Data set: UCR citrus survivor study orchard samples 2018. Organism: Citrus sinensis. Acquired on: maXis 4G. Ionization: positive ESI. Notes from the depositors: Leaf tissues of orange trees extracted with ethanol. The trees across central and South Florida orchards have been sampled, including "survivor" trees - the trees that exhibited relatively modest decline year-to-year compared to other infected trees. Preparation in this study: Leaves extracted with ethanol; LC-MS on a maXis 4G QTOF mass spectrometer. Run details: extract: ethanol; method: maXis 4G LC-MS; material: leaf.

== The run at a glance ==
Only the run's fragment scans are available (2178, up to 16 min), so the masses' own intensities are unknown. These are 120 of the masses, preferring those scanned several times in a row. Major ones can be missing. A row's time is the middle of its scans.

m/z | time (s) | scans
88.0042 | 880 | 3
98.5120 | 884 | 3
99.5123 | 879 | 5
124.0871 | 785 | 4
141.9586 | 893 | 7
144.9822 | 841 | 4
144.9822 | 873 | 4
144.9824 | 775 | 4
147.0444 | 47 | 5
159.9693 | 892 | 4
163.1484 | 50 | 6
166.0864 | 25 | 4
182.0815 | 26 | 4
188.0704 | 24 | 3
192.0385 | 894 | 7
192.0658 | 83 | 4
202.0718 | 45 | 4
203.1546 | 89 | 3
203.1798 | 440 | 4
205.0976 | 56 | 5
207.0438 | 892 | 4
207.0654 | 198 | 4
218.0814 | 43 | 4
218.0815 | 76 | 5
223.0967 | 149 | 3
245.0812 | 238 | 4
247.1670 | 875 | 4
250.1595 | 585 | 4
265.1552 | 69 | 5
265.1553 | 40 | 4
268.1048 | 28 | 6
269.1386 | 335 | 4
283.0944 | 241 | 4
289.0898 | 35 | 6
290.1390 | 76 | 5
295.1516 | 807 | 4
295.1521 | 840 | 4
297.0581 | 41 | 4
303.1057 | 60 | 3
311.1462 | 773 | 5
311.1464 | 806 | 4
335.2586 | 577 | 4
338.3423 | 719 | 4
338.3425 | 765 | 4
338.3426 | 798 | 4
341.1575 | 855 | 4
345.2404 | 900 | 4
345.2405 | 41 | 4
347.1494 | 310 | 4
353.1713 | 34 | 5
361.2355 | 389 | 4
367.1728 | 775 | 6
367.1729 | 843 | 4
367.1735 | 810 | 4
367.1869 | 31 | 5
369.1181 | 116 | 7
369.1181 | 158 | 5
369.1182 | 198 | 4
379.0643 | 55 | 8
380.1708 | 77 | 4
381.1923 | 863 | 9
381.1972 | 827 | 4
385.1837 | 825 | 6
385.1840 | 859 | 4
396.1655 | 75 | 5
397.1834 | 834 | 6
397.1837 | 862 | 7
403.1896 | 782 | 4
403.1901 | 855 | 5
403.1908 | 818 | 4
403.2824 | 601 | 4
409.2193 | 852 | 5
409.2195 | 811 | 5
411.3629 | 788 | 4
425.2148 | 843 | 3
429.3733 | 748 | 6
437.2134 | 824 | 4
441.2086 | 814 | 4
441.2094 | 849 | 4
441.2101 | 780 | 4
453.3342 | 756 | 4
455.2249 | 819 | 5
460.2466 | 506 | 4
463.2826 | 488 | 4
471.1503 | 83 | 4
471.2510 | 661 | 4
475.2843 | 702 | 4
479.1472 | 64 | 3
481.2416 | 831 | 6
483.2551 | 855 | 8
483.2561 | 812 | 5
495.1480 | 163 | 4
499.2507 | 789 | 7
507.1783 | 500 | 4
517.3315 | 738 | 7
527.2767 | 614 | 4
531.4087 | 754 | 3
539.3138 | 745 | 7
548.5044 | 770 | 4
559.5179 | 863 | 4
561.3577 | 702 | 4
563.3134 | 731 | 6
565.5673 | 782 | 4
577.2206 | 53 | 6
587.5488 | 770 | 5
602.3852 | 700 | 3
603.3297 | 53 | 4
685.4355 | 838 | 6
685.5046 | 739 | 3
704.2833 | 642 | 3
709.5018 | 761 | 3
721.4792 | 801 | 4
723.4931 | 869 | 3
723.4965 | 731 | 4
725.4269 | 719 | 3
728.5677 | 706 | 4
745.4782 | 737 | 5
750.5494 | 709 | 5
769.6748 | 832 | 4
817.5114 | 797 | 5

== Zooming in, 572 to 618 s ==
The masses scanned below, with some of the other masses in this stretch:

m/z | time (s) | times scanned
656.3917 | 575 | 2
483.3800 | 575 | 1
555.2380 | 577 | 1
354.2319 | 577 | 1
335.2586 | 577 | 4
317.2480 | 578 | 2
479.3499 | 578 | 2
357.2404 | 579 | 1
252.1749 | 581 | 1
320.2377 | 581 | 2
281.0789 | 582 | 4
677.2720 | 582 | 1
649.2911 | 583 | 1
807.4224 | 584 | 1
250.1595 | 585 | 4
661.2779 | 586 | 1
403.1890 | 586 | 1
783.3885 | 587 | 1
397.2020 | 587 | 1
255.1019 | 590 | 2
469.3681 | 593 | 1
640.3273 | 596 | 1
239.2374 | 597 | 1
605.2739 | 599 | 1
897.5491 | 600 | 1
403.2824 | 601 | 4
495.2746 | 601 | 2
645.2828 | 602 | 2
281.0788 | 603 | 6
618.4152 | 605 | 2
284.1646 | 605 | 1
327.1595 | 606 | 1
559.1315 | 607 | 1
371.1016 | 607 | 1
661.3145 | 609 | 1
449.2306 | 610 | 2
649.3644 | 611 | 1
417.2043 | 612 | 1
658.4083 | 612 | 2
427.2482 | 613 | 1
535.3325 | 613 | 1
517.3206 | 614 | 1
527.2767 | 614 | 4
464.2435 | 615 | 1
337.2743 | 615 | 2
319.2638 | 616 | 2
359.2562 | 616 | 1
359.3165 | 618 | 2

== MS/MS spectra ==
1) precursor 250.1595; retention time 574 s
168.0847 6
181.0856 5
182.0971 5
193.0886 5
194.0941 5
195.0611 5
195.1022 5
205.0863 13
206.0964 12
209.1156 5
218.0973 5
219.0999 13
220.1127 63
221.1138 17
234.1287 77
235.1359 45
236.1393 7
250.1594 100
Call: Composition C18H20N+; not identified further. This scan alone may not settle the call.
Peaks: m/z 182.0971 C13H12N+ (C5H8 lost) | m/z 206.0964 C15H12N+ (C3H8 lost) | m/z 220.1127 C16H14N+ (C2H6 lost) | m/z 234.1287 C17H16N+ (CH4 lost) | m/z 235.1359 C17H17N+• | m/z 250.1594 C18H20N+ precursor

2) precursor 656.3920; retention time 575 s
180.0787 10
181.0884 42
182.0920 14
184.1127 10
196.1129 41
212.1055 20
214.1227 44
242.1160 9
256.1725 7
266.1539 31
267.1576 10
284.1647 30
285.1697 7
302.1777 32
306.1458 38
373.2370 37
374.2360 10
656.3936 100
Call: No formula scored well. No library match.

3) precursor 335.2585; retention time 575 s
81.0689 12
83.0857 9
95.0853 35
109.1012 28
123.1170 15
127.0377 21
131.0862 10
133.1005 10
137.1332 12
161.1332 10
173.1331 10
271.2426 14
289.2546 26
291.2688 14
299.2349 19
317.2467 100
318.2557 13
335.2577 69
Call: Composition C21H35O3+; not identified further.
Peaks: m/z 81.0689 C6H9+ | m/z 83.0857 C6H11+ | m/z 95.0853 C7H11+ | m/z 109.1012 C8H13+ | m/z 123.1170 C9H15+ | m/z 131.0862 C10H11+ | m/z 133.1005 C10H13+ | m/z 137.1332 C10H17+ (C11H18O3 lost) | m/z 161.1332 C12H17+ (C9H18O3 lost) | m/z 173.1331 C13H17+ (C8H18O3 lost) | m/z 271.2426 C20H31+ (CH2O2 + H2O lost) | m/z 291.2688 C20H35O+ (CO2 lost) | m/z 317.2467 C21H33O2+ (H2O lost) | m/z 318.2557 C21H34O2+• | m/z 335.2577 C21H35O3+ precursor

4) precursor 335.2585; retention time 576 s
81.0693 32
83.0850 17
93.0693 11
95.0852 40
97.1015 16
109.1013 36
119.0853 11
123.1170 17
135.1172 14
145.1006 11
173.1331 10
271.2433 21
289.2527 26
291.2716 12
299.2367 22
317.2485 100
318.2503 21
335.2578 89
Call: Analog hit: 5-[(8aS)-2,5,5,8a-tetramethyl-3-oxo-4a,6,7,8-tetrahydro-4H-naphthalen-1-yl]-3-methylpentanoic acid | CC(CC=C1C(C)C(=O)CC2C(C)(C)CCCC12C)CC(=O)O | [M+H]+ | delta +14.0157 | +CH2. (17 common, 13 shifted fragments) Likely C21H34O3, observed as [M+H]+. Treat the relationship as a lead only.
Peaks: m/z 81.0693 C6H9+ | m/z 83.0850 C6H11+ | m/z 93.0693 C7H9+ | m/z 95.0852 C7H11+ | m/z 97.1015 C7H13+ | m/z 109.1013 C8H13+ | m/z 119.0853 C9H11+ | m/z 123.1170 C9H15+ | m/z 135.1172 C10H15+ | m/z 145.1006 C11H13+ (C10H22O3 lost) | m/z 173.1331 C13H17+ (C8H18O3 lost) | m/z 289.2527 C20H33O+ (CH2O2 lost) | m/z 299.2367 C21H31O+ (2 H2O lost) | m/z 317.2485 C21H33O2+ (H2O lost) | m/z 335.2578 C21H35O3+ precursor

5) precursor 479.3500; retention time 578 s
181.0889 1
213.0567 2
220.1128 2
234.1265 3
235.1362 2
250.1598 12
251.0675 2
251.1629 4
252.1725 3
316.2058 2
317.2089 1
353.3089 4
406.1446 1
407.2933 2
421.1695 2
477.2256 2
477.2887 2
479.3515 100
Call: Tentative composition C30H48NaO3+. This scan alone may not settle the call.

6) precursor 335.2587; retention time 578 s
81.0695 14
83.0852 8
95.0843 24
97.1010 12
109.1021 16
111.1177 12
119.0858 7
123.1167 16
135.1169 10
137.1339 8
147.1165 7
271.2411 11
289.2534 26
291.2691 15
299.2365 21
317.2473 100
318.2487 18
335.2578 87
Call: Composition C21H35O3+; not identified further.
Peaks: m/z 81.0695 C6H9+ | m/z 83.0852 C6H11+ | m/z 97.1010 C7H13+ | m/z 109.1021 C8H13+ | m/z 111.1177 C8H15+ | m/z 119.0858 C9H11+ | m/z 123.1167 C9H15+ | m/z 135.1169 C10H15+ | m/z 147.1165 C11H15+ (C10H20O3 lost) | m/z 271.2411 C20H31+ (CH2O2 + H2O lost) | m/z 289.2534 C20H33O+ (CH2O2 lost) | m/z 291.2691 C20H35O+ (CO2 lost) | m/z 299.2365 C21H31O+ (2 H2O lost) | m/z 317.2473 C21H33O2+ (H2O lost) | m/z 335.2578 C21H35O3+ precursor

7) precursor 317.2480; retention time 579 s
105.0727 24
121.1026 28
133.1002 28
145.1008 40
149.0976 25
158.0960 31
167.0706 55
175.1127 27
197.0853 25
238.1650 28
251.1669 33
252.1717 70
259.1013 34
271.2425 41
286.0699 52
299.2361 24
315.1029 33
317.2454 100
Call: Comes out with scan 4, and the two masses fit one molecule, C21H34O3, as [M+H]+ there and [M+H-H2O]+ here. From this scan alone: Losses from the precursor: H2O to 299.2361, CH2O2 to 271.2425. Low-mass fragments fit 145.1008 C11H13+. No formula scored well. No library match.

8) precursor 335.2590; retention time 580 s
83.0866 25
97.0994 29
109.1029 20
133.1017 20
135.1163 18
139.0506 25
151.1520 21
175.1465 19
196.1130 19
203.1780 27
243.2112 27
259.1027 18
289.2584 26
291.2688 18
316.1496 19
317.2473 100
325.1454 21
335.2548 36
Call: Composition C21H35O3+; not identified further. Some main peaks are unassigned, so the spectrum may be mixed.

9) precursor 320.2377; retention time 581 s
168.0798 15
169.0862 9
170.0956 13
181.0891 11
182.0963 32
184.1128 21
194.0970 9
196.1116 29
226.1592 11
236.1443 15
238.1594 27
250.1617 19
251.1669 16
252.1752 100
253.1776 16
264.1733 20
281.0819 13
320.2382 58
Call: C23H30N+; most likely C23H29N as [M+H]+. No structure assigned.
Peaks: m/z 170.0956 C12H12N+ (C11H18 lost) | m/z 181.0891 C13H11N+• | m/z 182.0963 C13H12N+ (C10H18 lost) | m/z 184.1128 C13H14N+ (C10H16 lost) | m/z 194.0970 C14H12N+ (C9H18 lost) | m/z 196.1116 C14H14N+ (C9H16 lost) | m/z 226.1592 C16H20N+ (C7H10 lost) | m/z 236.1443 C17H18N+ (C6H12 lost) | m/z 238.1594 C17H20N+ (C6H10 lost) | m/z 251.1669 C18H21N+• | m/z 252.1752 C18H22N+ (C5H8 lost) | m/z 320.2382 C23H30N+ precursor

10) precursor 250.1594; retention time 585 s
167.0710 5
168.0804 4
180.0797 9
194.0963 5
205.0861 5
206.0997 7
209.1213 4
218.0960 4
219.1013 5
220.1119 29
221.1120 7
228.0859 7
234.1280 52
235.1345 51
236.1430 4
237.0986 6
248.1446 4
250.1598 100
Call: C18H20N+; most likely C18H19N as [M+H]+. No structure assigned.

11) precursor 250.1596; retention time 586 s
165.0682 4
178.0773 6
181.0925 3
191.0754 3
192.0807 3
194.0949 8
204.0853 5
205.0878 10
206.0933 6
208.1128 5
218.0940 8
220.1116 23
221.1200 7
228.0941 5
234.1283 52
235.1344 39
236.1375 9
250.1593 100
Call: C18H20N+; most likely C18H19N as [M+H]+. No structure assigned.
Peaks: m/z 178.0773 C14H10+• | m/z 192.0807 C14H10N+ (C4H10 lost) | m/z 208.1128 C15H14N+ (C3H6 lost) | m/z 220.1116 C16H14N+ (C2H6 lost) | m/z 221.1200 C16H15N+• | m/z 234.1283 C17H16N+ (CH4 lost) | m/z 250.1593 C18H20N+ precursor

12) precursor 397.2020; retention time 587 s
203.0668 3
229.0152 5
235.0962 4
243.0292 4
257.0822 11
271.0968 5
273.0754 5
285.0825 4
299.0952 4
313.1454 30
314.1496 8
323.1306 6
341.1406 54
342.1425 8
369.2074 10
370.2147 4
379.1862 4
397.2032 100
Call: Tentative composition C24H29O5+. This scan alone may not settle the call.

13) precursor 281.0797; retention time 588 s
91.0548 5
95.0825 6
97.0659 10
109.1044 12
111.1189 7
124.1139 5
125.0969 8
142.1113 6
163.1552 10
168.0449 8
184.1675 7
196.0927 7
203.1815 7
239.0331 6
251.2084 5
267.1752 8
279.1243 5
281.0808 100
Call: Losses from the precursor: C3H6 to 239.0331. Low-mass fragments fit 91.0548 C7H7+. Often a marker: 91.0548 (benzyl or tropylium); isomers are possible. No formula scored well. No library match.

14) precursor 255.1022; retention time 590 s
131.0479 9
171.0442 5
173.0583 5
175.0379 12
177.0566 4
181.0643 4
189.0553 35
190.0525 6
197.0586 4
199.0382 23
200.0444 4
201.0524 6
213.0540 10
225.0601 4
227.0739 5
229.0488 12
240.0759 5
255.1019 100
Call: C16H15O3+; most likely C16H14O3 as [M+H]+. No structure assigned. Likely class: Coumarins and derivatives.
Candidates for C16H14O3 [M+H]+, with the chance of each: 0.35 3-(alpha,alpha-dimethylallyl)psoralen, C=CC(C)(C)c1cc2cc3ccoc3cc2oc1=O | 0.07 spiro[cyclopentane-1,8'-pyrano[2,3-f]chromene]-2'-one, O=c1ccc2ccc3c(c2o1)C=CC1(CCCC1)O3 | 0.58 not listed
Peaks: m/z 171.0442 C11H7O2+ (C5H8O lost) | m/z 181.0643 C13H9O+ (C3H6O2 lost) | m/z 189.0553 C11H9O3+ (C5H6 lost) | m/z 199.0382 C12H7O3+ (C4H8 lost) | m/z 213.0540 C13H9O3+ (C3H6 lost) | m/z 255.1019 C16H15O3+ precursor

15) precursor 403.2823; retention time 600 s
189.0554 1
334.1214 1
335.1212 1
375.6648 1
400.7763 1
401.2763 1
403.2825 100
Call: Tentative composition C23H40NaO4+. This ion alone may not settle the call.

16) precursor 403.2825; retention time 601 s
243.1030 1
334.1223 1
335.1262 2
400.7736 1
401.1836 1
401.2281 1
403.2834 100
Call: Tentative composition C23H40NaO4+. This ion alone may not settle the call.

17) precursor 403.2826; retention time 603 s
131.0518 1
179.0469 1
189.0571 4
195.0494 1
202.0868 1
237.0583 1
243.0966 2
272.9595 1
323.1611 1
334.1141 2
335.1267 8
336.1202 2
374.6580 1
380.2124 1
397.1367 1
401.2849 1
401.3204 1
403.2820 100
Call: Tentative composition C23H40NaO4+. This ion alone may not settle the call.

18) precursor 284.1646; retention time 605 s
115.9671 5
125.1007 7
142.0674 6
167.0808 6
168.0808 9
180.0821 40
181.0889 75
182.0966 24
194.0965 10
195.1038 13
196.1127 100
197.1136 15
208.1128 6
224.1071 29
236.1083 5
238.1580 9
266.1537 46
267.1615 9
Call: C18H22NO2+; most likely C18H21NO2 as [M+H]+. No structure assigned.
Peaks: m/z 168.0808 C12H10N+ (C6H12O2 lost) | m/z 181.0889 C13H11N+• | m/z 182.0966 C13H12N+ (C5H10O2 lost) | m/z 194.0965 C14H12N+ (C4H10O2 lost) | m/z 195.1038 C14H13N+• | m/z 196.1127 C14H14N+ (C4H8O2 lost) | m/z 208.1128 C15H14N+ (C3H8O2 lost) | m/z 224.1071 C15H14NO+ (C3H8O lost) | m/z 266.1537 C18H20NO+ (H2O lost)

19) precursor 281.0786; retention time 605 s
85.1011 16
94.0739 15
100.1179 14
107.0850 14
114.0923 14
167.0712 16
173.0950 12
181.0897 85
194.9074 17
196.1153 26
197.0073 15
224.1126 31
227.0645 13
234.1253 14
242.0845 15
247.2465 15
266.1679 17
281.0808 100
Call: Low-mass fragments fit 107.0850 C8H11+, 85.1011 C6H13+. No formula scored well. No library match.

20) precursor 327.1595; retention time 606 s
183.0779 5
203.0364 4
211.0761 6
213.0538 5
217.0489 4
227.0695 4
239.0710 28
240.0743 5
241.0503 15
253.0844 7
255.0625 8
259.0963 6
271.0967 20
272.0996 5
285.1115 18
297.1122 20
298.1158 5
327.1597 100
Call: C20H23O4+; most likely C20H22O4 as [M+H]+. No structure assigned.
Candidates for C20H22O4 [M+H]+, with the chance of each: 0.29 Dentatin, C=CC(C)(C)c1c2c(c(OC)c3ccc(=O)oc13)C=CC(C)(C)O2 | 0.17 C=CC(C)(C)c1c(OC)c2c(c3ccc(=O)oc13)OC(C)(C)C=C2 | 0.54 not listed
Peaks: m/z 211.0761 C14H11O2+ (C6H12O2 lost) | m/z 213.0538 C13H9O3+ (C7H14O lost) | m/z 217.0489 C12H9O4+ (C8H14 lost) | m/z 227.0695 C14H11O3+ (C6H12O lost) | m/z 239.0710 C15H11O3+ (C5H12O lost) | m/z 241.0503 C14H9O4+ (C6H14 lost) | m/z 259.0963 C15H15O4+ (C5H8 lost) | m/z 271.0967 C16H15O4+ (C4H8 lost) | m/z 285.1115 C17H17O4+ (C3H6 lost) | m/z 297.1122 C18H17O4+ (C2H6 lost) | m/z 327.1597 C20H23O4+ precursor

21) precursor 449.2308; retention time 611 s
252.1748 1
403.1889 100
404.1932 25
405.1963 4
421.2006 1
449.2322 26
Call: C26H34NaO5+; most likely C26H34O5 as [M+Na]+. No structure assigned.
Peaks: m/z 403.1889 C24H28NaO4+ (C2H6O lost) | m/z 449.2322 C26H34NaO5+ precursor

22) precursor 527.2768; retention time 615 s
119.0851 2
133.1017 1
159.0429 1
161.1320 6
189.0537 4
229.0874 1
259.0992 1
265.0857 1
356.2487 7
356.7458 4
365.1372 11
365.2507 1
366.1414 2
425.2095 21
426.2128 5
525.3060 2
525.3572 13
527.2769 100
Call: Low-mass fragments fit 161.1320 C12H17+, 133.1017 C10H13+, 119.0851 C9H11+. No formula scored well. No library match.

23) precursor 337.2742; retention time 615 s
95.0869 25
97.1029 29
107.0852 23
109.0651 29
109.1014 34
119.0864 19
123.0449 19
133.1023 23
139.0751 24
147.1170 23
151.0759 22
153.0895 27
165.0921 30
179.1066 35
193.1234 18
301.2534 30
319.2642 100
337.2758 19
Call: Composition C21H37O3+; not identified further.
Candidates for C21H36O3 [M+H]+, with the chance of each: 0.26 Pregnanetriol, CC(O)C1(O)CCC2C3CCC4CC(O)CCC4(C)C3CCC21C | 0.74 not listed
Peaks: m/z 107.0852 C8H11+ | m/z 109.0651 C7H9O+ | m/z 109.1014 C8H13+ | m/z 119.0864 C9H11+ | m/z 123.0449 C7H7O2+ | m/z 139.0751 C8H11O2+ (C13H26O lost) | m/z 147.1170 C11H15+ (C10H22O3 lost) | m/z 151.0759 C9H11O2+ (C12H26O lost) | m/z 179.1066 C11H15O2+ (C10H22O lost) | m/z 301.2534 C21H33O+ (2 H2O lost) | m/z 319.2642 C21H35O2+ (H2O lost) | m/z 337.2758 C21H37O3+ precursor

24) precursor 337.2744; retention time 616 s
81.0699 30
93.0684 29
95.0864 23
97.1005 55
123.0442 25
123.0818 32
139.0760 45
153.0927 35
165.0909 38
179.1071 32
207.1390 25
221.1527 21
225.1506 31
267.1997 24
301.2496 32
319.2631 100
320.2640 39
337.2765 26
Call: Composition C21H37O3+; not identified further.
Candidates for C21H36O3 [M+H]+, with the chance of each: 0.26 Pregnanetriol, CC(O)C1(O)CCC2C3CCC4CC(O)CCC4(C)C3CCC21C | 0.04 Linderanolide, C=C1OC(=O)C(=CCCCCCCCCCCCCCCC)C1O | 0.70 not listed
Peaks: m/z 81.0699 C6H9+ | m/z 95.0864 C7H11+ | m/z 97.1005 C7H13+ | m/z 123.0442 C7H7O2+ | m/z 139.0760 C8H11O2+ (C13H26O lost) | m/z 165.0909 C10H13O2+ (C11H24O lost) | m/z 179.1071 C11H15O2+ (C10H22O lost) | m/z 221.1527 C14H21O2+ (C7H16O lost) | m/z 319.2631 C21H35O2+ (H2O lost) | m/z 337.2765 C21H37O3+ precursor

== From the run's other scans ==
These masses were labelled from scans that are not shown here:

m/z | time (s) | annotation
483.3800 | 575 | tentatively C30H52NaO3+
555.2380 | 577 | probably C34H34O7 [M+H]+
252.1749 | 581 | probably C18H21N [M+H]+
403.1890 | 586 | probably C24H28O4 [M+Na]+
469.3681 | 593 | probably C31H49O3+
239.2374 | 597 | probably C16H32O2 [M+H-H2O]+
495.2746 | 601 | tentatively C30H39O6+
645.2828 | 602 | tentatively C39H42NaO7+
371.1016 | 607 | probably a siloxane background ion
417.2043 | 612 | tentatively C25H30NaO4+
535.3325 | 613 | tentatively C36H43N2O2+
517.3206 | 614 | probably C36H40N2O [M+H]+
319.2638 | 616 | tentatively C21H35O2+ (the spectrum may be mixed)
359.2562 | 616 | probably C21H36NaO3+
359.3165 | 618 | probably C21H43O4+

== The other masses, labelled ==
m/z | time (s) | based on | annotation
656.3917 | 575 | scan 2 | not assigned
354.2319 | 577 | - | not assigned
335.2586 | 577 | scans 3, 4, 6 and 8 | probably C21H34O3 [M+H]+
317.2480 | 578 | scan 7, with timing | probably [M+H-H2O]+ of the molecule that gives 335.2586 (C21H34O3)
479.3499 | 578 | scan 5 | tentatively C30H48NaO3+
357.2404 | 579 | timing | probably [M+Na]+ of the molecule that gives 335.2586 (C21H34O3)
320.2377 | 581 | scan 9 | probably C23H29N [M+H]+
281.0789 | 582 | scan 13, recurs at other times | not assigned (perhaps background, or a peak's tail)
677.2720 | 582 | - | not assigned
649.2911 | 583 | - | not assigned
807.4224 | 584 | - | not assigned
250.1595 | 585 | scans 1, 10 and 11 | probably C18H19N [M+H]+
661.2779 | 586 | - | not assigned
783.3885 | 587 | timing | probably [2M+Na]+ of the molecule that gives 403.1890 (C24H28O4)
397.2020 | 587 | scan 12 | tentatively C24H29O5+
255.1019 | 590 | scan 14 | probably C16H14O3 [M+H]+
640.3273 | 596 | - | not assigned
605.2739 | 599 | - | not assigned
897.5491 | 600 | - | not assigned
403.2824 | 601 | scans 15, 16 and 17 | tentatively C23H40NaO4+
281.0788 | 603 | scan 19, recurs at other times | not assigned (perhaps background, or a peak's tail)
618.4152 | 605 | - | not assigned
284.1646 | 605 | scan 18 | probably C18H21NO2 [M+H]+
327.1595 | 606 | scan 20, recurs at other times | probably C20H22O4 [M+H]+ (perhaps background, or a peak's tail)
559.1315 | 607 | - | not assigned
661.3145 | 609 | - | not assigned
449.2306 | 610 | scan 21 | probably C26H34O5 [M+Na]+
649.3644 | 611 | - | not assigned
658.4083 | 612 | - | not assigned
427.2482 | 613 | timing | probably [M+H]+ of the molecule that gives 449.2306 (C26H34O5)
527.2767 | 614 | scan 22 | not assigned
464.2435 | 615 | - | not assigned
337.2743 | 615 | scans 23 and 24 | C21H37O3+

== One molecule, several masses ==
- At 577 s, 3 masses probably come from one molecule, C21H34O3: 335.2586 [M+H]+, 357.2404 [M+Na]+ and 317.2480 [M+H-H2O]+.
- At 586 s, 2 masses probably come from one molecule, C24H28O4: 403.1890 [M+Na]+ and 783.3885 [2M+Na]+.
- At 610 s, 2 masses probably come from one molecule, C26H34O5: 449.2306 [M+Na]+ and 427.2482 [M+H]+.